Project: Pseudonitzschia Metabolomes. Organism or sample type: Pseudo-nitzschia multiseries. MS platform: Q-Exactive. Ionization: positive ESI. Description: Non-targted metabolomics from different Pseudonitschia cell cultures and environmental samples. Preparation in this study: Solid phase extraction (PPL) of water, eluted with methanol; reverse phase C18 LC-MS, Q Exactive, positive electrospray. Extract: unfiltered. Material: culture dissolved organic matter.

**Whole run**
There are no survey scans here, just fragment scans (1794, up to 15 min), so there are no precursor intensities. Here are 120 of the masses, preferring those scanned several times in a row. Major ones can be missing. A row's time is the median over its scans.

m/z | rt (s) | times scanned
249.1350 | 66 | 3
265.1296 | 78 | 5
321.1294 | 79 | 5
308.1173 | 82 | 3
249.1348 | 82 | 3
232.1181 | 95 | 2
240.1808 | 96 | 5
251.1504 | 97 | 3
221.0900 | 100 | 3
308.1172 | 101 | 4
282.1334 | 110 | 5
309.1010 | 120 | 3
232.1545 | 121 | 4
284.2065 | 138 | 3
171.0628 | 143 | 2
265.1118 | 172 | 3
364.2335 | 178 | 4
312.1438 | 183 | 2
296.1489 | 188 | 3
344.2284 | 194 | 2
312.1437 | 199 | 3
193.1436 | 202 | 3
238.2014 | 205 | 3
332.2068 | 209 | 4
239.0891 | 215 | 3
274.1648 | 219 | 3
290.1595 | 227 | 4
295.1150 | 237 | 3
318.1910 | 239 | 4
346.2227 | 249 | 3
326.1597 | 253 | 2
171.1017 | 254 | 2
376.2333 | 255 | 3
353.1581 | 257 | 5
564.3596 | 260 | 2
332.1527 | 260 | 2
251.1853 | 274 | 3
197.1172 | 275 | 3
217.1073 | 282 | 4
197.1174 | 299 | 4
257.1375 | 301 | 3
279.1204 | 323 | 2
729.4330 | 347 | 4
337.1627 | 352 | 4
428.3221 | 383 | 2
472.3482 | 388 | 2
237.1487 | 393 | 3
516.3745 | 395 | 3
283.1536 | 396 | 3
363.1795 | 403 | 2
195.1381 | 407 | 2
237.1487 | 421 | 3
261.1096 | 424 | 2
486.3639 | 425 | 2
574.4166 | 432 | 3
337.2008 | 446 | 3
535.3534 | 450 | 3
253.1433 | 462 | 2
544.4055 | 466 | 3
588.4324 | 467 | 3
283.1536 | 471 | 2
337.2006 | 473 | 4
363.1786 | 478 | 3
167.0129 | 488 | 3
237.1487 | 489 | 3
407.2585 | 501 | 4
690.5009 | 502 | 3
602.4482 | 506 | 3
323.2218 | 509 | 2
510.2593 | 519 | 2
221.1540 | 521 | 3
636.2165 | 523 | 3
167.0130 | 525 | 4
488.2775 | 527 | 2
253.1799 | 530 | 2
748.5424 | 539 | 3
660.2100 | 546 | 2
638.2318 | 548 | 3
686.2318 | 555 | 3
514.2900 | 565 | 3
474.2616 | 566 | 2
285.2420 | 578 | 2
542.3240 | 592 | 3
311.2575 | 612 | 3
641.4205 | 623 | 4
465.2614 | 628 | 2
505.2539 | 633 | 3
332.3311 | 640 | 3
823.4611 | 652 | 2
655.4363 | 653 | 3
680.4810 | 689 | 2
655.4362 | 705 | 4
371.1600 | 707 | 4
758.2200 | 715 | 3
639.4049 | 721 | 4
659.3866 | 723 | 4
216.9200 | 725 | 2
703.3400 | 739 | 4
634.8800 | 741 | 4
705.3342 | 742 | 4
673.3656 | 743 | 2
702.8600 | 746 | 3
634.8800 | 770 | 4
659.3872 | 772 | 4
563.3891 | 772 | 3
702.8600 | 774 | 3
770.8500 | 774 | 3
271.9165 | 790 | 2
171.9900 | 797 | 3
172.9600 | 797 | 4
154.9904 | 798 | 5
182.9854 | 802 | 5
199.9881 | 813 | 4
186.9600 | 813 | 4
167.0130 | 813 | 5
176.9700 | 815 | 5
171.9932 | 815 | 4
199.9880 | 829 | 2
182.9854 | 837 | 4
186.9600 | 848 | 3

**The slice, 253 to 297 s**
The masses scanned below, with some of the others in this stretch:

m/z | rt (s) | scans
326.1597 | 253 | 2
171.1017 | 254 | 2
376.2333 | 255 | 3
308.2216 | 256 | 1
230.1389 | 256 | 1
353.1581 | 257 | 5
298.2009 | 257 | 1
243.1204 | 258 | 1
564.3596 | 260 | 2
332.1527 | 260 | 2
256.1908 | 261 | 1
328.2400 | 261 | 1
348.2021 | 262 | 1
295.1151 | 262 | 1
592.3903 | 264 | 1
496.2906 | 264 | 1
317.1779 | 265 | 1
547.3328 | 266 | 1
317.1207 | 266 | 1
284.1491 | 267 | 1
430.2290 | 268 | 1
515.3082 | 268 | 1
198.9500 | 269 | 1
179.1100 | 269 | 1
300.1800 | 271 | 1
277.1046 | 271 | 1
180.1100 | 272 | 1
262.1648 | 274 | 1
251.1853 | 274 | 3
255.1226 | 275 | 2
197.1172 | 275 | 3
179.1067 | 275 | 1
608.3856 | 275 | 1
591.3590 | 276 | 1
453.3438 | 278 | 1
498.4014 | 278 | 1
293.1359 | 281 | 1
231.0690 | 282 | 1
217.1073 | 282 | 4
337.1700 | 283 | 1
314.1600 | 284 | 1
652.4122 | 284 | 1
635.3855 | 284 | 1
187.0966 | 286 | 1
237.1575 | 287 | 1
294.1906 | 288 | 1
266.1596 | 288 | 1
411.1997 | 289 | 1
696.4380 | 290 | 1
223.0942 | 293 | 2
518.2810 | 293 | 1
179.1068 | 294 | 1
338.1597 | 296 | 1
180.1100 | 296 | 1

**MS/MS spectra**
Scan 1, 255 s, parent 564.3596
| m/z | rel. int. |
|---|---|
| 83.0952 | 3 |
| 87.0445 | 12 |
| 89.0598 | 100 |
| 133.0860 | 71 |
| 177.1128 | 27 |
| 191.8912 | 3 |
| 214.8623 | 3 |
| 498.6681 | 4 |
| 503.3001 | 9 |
Fragments: 177.1128 C8H17O4+, 133.0860 C6H13O3+, 89.0598 C4H9O2+, 87.0445 C4H7O2+. C24H50O13, seen as [M+NH4]+; assigned to dodecaethylene glycol, OCCOCCOCCOCCOCCOCCOCCOCCOCCOCCOCCOCCO. Confidence 0.96. Class: Organooxygen compounds.
Structure candidates for C24H50O13 [M+NH4]+, most likely first:
- 0.96 dodecaethylene glycol, OCCOCCOCCOCCOCCOCCOCCOCCOCCOCCOCCOCCO
- 0.04 not listed

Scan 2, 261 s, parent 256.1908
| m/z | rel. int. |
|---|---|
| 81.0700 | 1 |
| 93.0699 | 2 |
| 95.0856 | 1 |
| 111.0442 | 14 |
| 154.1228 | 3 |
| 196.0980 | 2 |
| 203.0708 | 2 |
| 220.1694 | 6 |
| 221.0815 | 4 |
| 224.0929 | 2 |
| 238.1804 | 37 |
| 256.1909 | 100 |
Fragments: 238.1804 C14H24NO2+, 220.1694 C14H22NO+, 154.1228 C9H16NO+, 111.0442 C6H7O2+. Composition C14H26NO3+; not identified further. Confidence 0.99.

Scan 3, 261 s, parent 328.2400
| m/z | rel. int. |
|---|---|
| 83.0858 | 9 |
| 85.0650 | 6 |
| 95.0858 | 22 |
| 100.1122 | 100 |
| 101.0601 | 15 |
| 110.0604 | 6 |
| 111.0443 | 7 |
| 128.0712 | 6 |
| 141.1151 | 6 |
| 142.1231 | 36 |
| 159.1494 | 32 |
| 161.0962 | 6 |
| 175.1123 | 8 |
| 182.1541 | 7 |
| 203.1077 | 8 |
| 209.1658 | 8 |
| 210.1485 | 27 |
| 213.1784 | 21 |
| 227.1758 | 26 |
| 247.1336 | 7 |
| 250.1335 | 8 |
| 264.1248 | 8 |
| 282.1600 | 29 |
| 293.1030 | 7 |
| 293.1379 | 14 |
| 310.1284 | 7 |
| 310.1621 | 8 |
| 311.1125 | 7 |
By mass alone: 159.1494 C8H19N2O+, 142.1231 C8H16NO+, 101.0601 C5H9O2+, 100.1122 C6H14N+, 95.0858 C7H11+. No confident formula. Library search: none.

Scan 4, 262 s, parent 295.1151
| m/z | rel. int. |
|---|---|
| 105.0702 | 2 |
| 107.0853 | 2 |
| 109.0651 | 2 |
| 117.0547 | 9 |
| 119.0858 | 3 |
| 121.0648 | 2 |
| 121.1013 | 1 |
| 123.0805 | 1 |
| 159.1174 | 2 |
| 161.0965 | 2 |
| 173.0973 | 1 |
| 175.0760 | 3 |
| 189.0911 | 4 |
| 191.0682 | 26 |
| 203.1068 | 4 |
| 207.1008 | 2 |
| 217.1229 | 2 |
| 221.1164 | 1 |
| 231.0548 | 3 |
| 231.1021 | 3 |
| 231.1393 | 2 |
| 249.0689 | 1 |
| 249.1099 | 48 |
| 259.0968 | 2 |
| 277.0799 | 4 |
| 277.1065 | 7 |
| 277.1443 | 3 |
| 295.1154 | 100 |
Composition C13H20NaO6+; not identified further. This ion alone may not settle the call. Confidence 0.93.

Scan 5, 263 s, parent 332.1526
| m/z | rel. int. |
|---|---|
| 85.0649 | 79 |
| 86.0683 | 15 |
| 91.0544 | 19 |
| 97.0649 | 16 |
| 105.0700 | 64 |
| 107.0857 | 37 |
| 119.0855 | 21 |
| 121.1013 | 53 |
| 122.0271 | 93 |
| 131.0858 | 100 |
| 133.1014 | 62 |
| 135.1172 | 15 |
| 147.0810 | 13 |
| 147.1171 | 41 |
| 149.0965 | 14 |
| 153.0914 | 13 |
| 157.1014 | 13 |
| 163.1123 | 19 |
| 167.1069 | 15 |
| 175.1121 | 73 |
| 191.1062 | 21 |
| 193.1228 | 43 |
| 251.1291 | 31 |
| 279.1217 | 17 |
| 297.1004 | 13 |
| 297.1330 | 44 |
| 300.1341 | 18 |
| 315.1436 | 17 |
Peaks explained: 131.0858 C10H11+, 122.0271 C3H8NO2S+. C15H26NO5S+; most likely C15H25NO5S as [M+H]+. No structure assigned. Confidence 0.72.

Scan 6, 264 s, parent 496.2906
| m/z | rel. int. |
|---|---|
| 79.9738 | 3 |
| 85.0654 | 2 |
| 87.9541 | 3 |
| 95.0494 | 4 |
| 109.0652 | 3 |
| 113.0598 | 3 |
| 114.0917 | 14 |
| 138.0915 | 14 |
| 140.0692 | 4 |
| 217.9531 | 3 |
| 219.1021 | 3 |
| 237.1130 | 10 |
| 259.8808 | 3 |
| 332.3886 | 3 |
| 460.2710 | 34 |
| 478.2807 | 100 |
Peaks explained: 478.2807 C26H40NO7+, 460.2710 C26H38NO6+. Composition C26H42NO8+; not identified further. Confidence 1.00.

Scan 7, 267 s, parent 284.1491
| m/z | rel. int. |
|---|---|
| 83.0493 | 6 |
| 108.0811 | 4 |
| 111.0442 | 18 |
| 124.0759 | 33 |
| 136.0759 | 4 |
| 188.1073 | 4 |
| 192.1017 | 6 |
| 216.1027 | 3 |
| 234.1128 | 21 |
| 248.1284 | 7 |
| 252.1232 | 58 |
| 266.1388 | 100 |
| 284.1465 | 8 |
Peaks explained: 266.1388 C14H20NO4+, 252.1232 C13H18NO4+, 234.1128 C13H16NO3+, 124.0759 C7H10NO+. Ion formula probably C14H22NO5+. Confidence 0.53.

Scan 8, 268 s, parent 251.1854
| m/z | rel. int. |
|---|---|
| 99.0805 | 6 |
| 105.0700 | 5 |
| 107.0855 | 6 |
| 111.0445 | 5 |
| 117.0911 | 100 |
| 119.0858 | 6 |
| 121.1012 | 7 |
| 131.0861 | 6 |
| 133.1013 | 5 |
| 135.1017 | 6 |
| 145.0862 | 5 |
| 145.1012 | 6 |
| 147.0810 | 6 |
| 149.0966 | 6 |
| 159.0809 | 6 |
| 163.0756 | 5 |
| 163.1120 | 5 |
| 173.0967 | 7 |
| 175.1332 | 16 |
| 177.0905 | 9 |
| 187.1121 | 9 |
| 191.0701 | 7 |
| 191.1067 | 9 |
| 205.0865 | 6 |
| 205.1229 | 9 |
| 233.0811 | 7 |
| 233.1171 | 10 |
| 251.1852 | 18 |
Fragment formulas: 175.1332 C9H19O3+, 117.0911 C6H13O2+. C12H27O5+; most likely C12H26O5 as [M+H]+. No structure assigned. Confidence 0.99. Class: Organooxygen compounds.

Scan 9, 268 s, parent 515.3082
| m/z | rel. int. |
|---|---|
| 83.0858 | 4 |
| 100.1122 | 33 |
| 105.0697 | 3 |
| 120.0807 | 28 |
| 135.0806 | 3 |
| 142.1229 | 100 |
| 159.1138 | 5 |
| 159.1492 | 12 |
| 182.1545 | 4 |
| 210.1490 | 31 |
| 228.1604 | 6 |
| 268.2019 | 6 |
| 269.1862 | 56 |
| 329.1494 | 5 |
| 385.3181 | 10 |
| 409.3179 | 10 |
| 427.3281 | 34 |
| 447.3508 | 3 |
Fragments: 427.3281 C22H43N4O4+, 269.1862 C14H25N2O3+, 210.1490 C12H20NO2+, 142.1229 C8H16NO+, 120.0807 C8H10N+, 100.1122 C6H14N+. C24H43N4O8+; most likely C24H42N4O8 as [M+H]+. No structure assigned. Confidence 0.93.
Structure candidates for C24H42N4O8 [M+H]+, most likely first:
- 0.18 O=C(O)CC(=O)NCCCCCCNC(=O)CCCCC(=O)NCCCCCCNC(=O)CC(=O)O (in silico)
- 0.82 not listed

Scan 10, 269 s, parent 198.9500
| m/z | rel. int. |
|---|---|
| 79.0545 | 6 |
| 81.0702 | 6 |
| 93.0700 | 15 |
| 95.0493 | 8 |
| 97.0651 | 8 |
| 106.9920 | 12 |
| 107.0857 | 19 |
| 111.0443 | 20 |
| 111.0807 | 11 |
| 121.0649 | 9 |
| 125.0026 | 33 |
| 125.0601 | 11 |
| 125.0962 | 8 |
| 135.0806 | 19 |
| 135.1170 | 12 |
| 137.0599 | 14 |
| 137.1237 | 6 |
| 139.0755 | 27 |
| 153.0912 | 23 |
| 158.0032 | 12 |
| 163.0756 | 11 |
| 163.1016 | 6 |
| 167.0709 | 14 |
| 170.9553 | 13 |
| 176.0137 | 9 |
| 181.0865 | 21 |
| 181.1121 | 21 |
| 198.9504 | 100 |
Losses from the precursor: CO to 170.9553. No confident formula. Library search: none.

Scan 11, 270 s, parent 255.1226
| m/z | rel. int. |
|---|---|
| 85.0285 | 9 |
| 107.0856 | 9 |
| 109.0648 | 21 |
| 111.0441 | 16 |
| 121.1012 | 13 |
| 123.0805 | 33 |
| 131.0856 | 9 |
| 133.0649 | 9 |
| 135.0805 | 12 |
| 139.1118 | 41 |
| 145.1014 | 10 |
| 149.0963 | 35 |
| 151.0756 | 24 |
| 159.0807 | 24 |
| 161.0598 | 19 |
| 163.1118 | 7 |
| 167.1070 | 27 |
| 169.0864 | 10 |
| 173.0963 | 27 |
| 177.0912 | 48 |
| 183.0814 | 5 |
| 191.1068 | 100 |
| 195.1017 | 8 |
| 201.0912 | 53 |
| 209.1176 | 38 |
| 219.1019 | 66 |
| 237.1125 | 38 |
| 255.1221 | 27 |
Assigned ions: 219.1019 C13H15O3+, 201.0912 C13H13O2+, 191.1068 C12H15O2+, 177.0912 C11H13O2+. Composition C13H19O5+; not identified further. Confidence 1.00.

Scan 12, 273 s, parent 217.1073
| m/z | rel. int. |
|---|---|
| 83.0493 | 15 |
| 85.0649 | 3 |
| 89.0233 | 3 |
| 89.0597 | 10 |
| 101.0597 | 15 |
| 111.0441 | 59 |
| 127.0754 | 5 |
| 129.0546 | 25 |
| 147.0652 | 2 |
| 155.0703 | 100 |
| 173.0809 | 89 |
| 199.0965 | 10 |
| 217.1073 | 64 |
Assigned product ions: 173.0809 C8H13O4+, 155.0703 C8H11O3+. Composition C10H17O5+; not identified further. Confidence 0.99.

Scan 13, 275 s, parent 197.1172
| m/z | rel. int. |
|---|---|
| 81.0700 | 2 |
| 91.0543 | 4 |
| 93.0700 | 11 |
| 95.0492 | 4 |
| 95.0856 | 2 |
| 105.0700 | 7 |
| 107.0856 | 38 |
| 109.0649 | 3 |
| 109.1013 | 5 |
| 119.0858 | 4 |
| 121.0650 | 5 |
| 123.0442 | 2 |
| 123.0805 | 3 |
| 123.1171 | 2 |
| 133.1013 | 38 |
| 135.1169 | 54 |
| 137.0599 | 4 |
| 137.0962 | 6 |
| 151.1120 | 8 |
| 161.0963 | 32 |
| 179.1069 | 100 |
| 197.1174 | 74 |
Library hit: Loliolide; C11H16O3; [M+H]+; CC1(C)CC(O)CC2(C)OC(=O)C=C12. (Organoheterocyclic compounds > Benzofurans)

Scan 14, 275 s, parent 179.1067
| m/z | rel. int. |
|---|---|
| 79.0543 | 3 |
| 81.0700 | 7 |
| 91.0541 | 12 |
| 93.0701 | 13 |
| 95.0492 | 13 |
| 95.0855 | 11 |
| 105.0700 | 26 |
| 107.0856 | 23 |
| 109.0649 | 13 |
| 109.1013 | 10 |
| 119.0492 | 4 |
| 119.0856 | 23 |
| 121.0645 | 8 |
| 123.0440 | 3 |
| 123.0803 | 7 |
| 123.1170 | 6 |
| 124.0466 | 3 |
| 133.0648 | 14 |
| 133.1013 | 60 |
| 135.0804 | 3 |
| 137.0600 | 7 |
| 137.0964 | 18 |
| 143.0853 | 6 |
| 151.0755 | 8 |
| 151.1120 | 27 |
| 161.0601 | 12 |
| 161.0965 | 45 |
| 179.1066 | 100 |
Comes out with scan 13, and the two masses fit one molecule, C11H16O3, as [M+H]+ there and [M+H-H2O]+ here. So this ion is probably C11H15O2+.

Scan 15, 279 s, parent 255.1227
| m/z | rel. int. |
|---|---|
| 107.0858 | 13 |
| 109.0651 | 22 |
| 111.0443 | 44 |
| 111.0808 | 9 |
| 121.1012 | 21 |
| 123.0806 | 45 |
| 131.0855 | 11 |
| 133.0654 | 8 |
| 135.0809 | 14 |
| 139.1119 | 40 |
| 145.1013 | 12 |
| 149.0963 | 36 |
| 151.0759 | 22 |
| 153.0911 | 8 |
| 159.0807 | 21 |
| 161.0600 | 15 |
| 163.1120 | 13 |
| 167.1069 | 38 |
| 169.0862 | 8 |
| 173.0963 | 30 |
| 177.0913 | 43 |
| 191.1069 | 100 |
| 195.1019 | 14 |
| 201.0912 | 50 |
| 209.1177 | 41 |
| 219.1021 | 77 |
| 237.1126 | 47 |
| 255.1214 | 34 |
Peaks explained: 219.1021 C13H15O3+, 201.0912 C13H13O2+, 191.1069 C12H15O2+. C13H19O5+; most likely C13H18O5 as [M+H]+. No structure assigned. Confidence 0.92.

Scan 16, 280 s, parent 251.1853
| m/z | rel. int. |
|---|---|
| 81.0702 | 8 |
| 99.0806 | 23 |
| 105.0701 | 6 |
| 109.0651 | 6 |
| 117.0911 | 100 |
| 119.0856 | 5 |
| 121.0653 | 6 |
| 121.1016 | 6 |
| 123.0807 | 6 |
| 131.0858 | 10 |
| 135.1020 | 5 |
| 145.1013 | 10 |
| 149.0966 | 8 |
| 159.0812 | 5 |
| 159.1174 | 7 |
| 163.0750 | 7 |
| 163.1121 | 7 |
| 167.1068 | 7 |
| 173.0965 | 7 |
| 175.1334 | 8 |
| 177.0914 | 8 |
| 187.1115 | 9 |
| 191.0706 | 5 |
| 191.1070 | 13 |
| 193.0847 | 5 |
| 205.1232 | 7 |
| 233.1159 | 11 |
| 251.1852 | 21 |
C12H27O5+; most likely C12H26O5 as [M+H]+. No structure assigned. Confidence 0.98. Class: Organooxygen compounds.

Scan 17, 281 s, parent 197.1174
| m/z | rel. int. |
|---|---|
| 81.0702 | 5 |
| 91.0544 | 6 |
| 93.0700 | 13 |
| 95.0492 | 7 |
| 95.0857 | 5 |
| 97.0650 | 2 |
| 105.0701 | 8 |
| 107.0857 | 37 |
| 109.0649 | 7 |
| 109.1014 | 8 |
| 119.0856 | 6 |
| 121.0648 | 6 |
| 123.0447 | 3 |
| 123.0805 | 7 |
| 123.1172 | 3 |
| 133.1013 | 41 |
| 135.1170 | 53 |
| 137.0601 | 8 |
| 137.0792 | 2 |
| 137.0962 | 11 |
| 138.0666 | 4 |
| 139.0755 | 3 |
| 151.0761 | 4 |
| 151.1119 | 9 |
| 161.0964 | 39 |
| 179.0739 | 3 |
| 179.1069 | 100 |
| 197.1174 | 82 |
Peaks explained: 179.1069 C11H15O2+, 161.0964 C11H13O+, 135.1170 C10H15+, 133.1013 C10H13+. Loliolide, C11H16O3, [M+H]+, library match (level 2). SMILES C12(C)CC(O)CC(C)(C)C1=CC(=O)O2. Class: Benzofurans.

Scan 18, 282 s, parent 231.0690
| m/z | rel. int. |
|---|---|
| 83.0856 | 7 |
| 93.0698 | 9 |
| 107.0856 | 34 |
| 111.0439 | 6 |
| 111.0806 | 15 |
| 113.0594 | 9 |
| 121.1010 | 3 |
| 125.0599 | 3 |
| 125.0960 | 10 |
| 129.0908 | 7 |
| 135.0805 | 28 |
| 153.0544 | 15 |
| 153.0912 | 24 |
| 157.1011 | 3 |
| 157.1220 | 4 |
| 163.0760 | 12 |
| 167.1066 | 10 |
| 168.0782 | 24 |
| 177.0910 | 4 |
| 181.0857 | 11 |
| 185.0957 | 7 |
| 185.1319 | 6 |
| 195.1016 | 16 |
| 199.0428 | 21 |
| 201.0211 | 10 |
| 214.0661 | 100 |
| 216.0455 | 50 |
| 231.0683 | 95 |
Fragment formulas: 135.0805 C9H11O+, 107.0856 C8H11+. C10H15O4S+; most likely C10H14O4S as [M+H]+. No structure assigned. Confidence 0.91.
Structure candidates for C10H14O4S [M+H]+, most likely first:
- 0.14 1,2,3-trimethoxy-5-methylsulfinylbenzene, COc1cc(S(C)=O)cc(OC)c1OC
- 0.09 COc1cc(OC)c([S+](C)[O-])cc1OC (in silico)
- 0.03 COc1cc([S+](C)[O-])c(C)c(O)c1OC (in silico)
- 0.74 not listed

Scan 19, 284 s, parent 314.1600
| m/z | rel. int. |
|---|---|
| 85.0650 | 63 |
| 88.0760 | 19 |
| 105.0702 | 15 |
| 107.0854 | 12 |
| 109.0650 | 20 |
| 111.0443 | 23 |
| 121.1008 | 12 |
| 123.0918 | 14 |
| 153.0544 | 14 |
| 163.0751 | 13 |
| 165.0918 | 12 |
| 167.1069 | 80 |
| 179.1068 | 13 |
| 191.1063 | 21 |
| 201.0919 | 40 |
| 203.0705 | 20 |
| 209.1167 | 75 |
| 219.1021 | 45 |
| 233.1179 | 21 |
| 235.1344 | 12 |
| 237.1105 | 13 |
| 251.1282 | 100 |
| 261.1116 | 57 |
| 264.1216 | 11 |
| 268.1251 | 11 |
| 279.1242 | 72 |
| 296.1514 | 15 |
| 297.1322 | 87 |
Peaks explained: 279.1242 C15H19O5+, 261.1116 C15H17O4+, 251.1282 C14H19O4+, 209.1167 C12H17O3+, 167.1069 C10H15O2+, 85.0650 C5H9O+. C15H24NO6+; most likely C15H20O6 as [M+NH4]+. No structure assigned. Confidence 0.95.

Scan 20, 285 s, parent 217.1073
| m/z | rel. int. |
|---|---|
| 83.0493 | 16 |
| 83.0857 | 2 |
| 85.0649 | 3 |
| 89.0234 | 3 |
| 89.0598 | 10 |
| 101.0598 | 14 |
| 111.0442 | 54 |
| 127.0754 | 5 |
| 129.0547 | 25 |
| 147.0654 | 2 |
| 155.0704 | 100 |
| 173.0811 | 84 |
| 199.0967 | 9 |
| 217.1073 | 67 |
Assigned ions: 173.0811 C8H13O4+, 155.0704 C8H11O3+, 111.0442 C6H7O2+. Composition C10H17O5+; not identified further. May be an in-source fragment. Confidence 0.99.

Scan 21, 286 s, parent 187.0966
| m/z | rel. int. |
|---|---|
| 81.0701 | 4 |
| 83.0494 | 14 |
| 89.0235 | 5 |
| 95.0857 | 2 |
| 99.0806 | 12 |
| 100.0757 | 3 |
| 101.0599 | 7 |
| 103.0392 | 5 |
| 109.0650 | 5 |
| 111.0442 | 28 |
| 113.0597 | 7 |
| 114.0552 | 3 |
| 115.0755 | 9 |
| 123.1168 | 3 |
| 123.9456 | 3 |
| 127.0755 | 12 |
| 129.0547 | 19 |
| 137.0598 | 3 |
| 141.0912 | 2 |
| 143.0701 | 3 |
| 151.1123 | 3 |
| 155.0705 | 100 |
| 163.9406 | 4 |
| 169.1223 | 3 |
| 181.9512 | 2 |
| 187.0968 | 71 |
Peaks explained: 155.0705 C8H11O3+, 129.0547 C6H9O3+, 111.0442 C6H7O2+. Composition C9H15O4+; not identified further. Confidence 0.99.

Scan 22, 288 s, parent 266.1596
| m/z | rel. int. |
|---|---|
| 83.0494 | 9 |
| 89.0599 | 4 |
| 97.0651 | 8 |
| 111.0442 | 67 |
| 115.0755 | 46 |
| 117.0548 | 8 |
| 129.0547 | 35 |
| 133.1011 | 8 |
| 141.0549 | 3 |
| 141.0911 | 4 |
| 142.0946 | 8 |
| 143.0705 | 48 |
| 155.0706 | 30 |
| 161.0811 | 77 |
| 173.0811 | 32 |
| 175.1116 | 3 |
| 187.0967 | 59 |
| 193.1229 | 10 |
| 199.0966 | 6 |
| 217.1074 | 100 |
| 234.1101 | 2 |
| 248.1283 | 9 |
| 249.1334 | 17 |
Assigned product ions: 217.1074 C10H17O5+, 187.0967 C9H15O4+, 161.0811 C7H13O4+, 143.0705 C7H11O3+, 115.0755 C6H11O2+, 111.0442 C6H7O2+. C11H24NO6+; most likely C11H20O6 as [M+NH4]+. No structure assigned. Confidence 0.99.
Structure candidates for C11H20O6 [M+NH4]+, most likely first:
- 0.15 6-O-[2-(2-hydroxyethoxy)ethyl] 1-O-methyl hexanedioate, COC(=O)CCCCC(=O)OCCOCCO (in silico)
- 0.03 O=C(O)CCCCCC(=O)OCCOCCO (in silico)
- 0.82 not listed

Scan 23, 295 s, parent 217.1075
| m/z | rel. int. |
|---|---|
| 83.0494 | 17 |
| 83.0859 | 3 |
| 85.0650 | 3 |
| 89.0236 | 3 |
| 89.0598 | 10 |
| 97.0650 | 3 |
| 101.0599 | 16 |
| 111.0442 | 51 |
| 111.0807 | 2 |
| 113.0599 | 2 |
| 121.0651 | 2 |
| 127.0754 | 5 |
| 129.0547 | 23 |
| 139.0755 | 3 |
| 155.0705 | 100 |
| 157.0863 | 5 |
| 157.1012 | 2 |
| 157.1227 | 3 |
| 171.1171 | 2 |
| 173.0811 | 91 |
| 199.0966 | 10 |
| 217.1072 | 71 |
Assigned product ions: 173.0811 C8H13O4+, 155.0705 C8H11O3+, 129.0547 C6H9O3+, 111.0442 C6H7O2+, 101.0599 C5H9O2+, 83.0494 C5H7O+. Composition C10H17O5+; not identified further. Confidence 0.99.

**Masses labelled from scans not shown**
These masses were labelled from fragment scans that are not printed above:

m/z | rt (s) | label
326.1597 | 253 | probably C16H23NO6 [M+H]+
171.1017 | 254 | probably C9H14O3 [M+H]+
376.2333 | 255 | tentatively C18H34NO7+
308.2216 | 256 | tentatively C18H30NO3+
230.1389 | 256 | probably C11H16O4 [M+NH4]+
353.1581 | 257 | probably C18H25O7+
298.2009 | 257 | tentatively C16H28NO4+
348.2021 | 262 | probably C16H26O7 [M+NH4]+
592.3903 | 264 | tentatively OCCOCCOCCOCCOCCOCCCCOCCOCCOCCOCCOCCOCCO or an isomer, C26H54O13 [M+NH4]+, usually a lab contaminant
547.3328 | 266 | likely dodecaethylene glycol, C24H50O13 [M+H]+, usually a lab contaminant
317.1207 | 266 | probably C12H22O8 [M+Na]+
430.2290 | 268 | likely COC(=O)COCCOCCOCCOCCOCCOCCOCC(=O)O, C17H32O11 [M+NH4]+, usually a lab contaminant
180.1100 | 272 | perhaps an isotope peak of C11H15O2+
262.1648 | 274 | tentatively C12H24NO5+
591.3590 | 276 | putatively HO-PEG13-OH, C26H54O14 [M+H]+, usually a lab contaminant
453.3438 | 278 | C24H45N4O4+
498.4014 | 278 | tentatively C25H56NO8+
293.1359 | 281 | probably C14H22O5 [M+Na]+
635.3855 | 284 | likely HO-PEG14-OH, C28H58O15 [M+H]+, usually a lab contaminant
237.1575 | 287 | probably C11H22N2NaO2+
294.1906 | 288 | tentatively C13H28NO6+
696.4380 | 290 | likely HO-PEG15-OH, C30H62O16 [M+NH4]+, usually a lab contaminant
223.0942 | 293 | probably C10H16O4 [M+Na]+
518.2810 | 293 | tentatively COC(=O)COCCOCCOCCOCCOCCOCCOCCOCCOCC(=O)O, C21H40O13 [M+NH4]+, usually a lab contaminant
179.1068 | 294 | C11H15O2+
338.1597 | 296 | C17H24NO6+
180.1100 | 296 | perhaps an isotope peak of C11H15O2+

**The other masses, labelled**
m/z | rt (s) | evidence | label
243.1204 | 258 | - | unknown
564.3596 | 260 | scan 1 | dodecaethylene glycol, C24H50O13 [M+NH4]+, usually a lab contaminant
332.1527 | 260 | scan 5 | probably C15H25NO5S [M+H]+
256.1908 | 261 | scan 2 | C14H26NO3+
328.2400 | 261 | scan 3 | unknown
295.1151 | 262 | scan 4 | probably C13H20NaO6+
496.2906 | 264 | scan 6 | C26H42NO8+
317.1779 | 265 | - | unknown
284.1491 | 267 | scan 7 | tentatively C14H22NO5+
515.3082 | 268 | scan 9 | probably C24H42N4O8 [M+H]+
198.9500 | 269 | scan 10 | unknown
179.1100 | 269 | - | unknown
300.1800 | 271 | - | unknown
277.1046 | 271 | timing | probably [M+Na]+ of the molecule that gives 255.1226 (C13H18O5)
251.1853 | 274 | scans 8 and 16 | probably C12H26O5 [M+H]+
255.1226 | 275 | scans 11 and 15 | probably C13H18O5 [M+H]+
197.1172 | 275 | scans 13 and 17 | putatively Loliolide, C11H16O3 [M+H]+
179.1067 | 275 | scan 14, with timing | probably [M+H-H2O]+ of the molecule that gives 197.1172 (putatively Loliolide)
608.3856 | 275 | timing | probably [M+NH4]+ of the molecule that gives 591.3590 (putatively HO-PEG13-OH), usually a lab contaminant
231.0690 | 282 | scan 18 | probably C10H14O4S [M+H]+
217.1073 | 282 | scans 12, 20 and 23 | C10H17O5+
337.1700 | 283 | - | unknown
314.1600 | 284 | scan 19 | probably C15H20O6 [M+NH4]+
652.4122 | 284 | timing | probably [M+NH4]+ of the molecule that gives 635.3855 (likely HO-PEG14-OH), usually a lab contaminant
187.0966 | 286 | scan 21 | C9H15O4+
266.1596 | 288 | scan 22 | probably C11H20O6 [M+NH4]+
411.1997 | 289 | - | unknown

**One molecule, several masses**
- At 275 s, 2 masses probably come from one molecule, C13H18O5: 255.1226 [M+H]+ and 277.1046 [M+Na]+.
- At 275 s, 2 masses probably come from one molecule, putatively Loliolide (C11H16O3): 197.1172 [M+H]+ and 179.1067 [M+H-H2O]+.
- At 276 s, 2 masses probably come from one molecule, putatively HO-PEG13-OH (C26H54O14), usually a lab contaminant: 591.3590 [M+H]+ and 608.3856 [M+NH4]+.
- At 284 s, 2 masses probably come from one molecule, likely HO-PEG14-OH (C28H58O15), usually a lab contaminant: 635.3855 [M+H]+ and 652.4122 [M+NH4]+.